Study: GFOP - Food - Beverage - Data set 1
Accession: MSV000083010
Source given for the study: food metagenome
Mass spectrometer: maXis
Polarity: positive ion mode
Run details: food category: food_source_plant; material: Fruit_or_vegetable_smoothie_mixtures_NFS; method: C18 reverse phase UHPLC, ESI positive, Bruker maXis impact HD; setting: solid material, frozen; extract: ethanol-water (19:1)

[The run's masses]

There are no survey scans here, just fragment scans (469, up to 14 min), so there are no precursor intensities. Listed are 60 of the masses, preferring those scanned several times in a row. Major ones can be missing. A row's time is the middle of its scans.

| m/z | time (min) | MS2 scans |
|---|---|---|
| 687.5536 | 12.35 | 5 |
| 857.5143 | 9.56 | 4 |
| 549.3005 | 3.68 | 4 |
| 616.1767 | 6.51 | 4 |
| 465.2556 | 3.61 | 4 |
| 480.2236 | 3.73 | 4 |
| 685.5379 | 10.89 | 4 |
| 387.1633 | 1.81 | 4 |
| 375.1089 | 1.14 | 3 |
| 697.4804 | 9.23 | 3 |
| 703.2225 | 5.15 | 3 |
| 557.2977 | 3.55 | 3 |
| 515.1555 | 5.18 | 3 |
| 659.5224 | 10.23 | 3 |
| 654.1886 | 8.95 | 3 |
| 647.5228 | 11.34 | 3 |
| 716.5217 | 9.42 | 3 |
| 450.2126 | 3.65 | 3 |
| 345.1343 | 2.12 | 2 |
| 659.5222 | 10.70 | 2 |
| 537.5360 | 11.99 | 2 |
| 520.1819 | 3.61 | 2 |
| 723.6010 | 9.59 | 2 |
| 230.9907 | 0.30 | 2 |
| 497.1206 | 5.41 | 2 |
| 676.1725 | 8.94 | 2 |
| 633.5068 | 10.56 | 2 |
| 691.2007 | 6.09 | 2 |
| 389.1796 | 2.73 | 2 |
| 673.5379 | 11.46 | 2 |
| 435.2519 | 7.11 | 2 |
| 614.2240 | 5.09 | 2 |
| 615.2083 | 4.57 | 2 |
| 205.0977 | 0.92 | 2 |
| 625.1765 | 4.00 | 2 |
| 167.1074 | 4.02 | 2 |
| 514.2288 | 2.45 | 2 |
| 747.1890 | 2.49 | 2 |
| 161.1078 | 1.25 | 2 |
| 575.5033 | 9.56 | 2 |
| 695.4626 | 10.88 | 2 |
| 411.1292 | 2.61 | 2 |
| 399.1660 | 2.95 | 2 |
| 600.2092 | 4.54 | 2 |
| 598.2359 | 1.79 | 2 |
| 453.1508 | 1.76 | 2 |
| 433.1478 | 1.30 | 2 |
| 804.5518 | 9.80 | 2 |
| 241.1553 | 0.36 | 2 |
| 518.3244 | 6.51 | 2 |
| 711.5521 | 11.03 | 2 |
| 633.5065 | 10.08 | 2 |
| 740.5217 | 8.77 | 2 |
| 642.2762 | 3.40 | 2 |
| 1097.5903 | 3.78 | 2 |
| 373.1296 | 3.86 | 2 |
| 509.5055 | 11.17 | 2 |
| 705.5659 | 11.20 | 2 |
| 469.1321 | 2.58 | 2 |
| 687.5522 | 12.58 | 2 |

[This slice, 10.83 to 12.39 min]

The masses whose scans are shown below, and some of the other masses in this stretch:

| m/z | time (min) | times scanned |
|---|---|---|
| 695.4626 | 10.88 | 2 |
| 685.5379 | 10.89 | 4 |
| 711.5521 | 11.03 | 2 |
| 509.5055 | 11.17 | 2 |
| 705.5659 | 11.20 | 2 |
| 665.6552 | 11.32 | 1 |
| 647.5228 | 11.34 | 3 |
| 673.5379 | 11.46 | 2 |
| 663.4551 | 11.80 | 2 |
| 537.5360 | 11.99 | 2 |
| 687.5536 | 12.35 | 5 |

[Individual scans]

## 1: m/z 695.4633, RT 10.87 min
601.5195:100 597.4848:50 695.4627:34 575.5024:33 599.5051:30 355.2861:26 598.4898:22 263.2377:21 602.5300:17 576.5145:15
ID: Composition C37H69NaO8P+; not identified further. Likely class: Glycerophospholipids. A better scan would help confirm this.
Annotated peaks:
  263.2377: C18H31O+
  355.2861: C21H39O4+
  575.5024: C35H68NaO4+
  597.4848: C37H66NaO4+
  599.5051: C37H68NaO4+
  695.4627: precursor

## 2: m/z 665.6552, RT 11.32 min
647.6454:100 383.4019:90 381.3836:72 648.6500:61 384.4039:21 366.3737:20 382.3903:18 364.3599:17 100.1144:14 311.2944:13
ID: Ion C42H85N2O3+, likely [M+H]+ of C42H84N2O3; structure open.
Annotated peaks:
  311.2944: C20H39O2+
  364.3599: C24H46NO+
  366.3737: C24H48NO+
  381.3836: C24H49N2O+
  383.4019: C24H51N2O+
  647.6454: C42H83N2O2+
Ranked candidates for C42H84N2O3 [M+H]+:
  CCCCCCCCCCCCCCCCCC(=O)NCCCCCCNC(=O)CCCCCCCCCCC(O)CCCCCC (in silico), p=0.19
  not listed, p=0.81

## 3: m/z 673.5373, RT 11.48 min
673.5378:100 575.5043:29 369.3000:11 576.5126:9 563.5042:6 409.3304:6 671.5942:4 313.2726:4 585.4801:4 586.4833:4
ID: Ion C40H74NaO6+, likely [M+Na]+ of C40H74O6; structure open. A better scan would help confirm this.
Annotated peaks:
  409.3304: C23H46NaO4+
  673.5378: precursor

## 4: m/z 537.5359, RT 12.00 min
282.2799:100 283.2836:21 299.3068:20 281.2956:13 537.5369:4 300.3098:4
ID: [M+H]+ of C34H68N2O2; a weak lead is N-[2-(hexadecanoylamino)ethyl]hexadecanamide, CCCCCCCCCCCCCCCC(=O)NCCNC(=O)CCCCCCCCCCCCCCC or something close to it. Likely class: Fatty Acyls.
Annotated peaks:
  281.2956: C18H37N2+
  282.2799: C18H36NO+
  299.3068: C18H39N2O+
  537.5369: precursor

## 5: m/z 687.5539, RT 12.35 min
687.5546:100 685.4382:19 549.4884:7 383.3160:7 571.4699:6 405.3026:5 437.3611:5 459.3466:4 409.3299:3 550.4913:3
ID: Composition C41H76NaO6+; not identified further. Likely class: Glycerolipids.
Annotated peaks:
  405.3026: C25H41O4+
  409.3299: C23H46NaO4+
  437.3611: C25H50NaO4+
  459.3466: C27H48NaO4+
  571.4699: C35H64NaO4+
  687.5546: precursor

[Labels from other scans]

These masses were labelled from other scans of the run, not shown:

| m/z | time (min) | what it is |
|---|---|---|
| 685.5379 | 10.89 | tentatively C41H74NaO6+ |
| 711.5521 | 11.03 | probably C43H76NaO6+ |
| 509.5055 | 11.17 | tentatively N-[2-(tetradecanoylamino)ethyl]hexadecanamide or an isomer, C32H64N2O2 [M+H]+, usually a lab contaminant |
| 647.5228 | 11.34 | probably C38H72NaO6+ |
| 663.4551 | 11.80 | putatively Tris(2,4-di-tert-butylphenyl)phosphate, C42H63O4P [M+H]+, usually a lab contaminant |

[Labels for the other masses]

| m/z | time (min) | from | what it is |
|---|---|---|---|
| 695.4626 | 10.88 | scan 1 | probably C37H69NaO8P+ |
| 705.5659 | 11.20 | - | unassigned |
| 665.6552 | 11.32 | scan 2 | probably C42H84N2O3 [M+H]+ |
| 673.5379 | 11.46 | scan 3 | probably C40H74O6 [M+Na]+ |
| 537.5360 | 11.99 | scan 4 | tentatively N-[2-(hexadecanoylamino)ethyl]hexadecanamide or an isomer, C34H68N2O2 [M+H]+, usually a lab contaminant |
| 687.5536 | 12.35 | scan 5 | C41H76NaO6+ |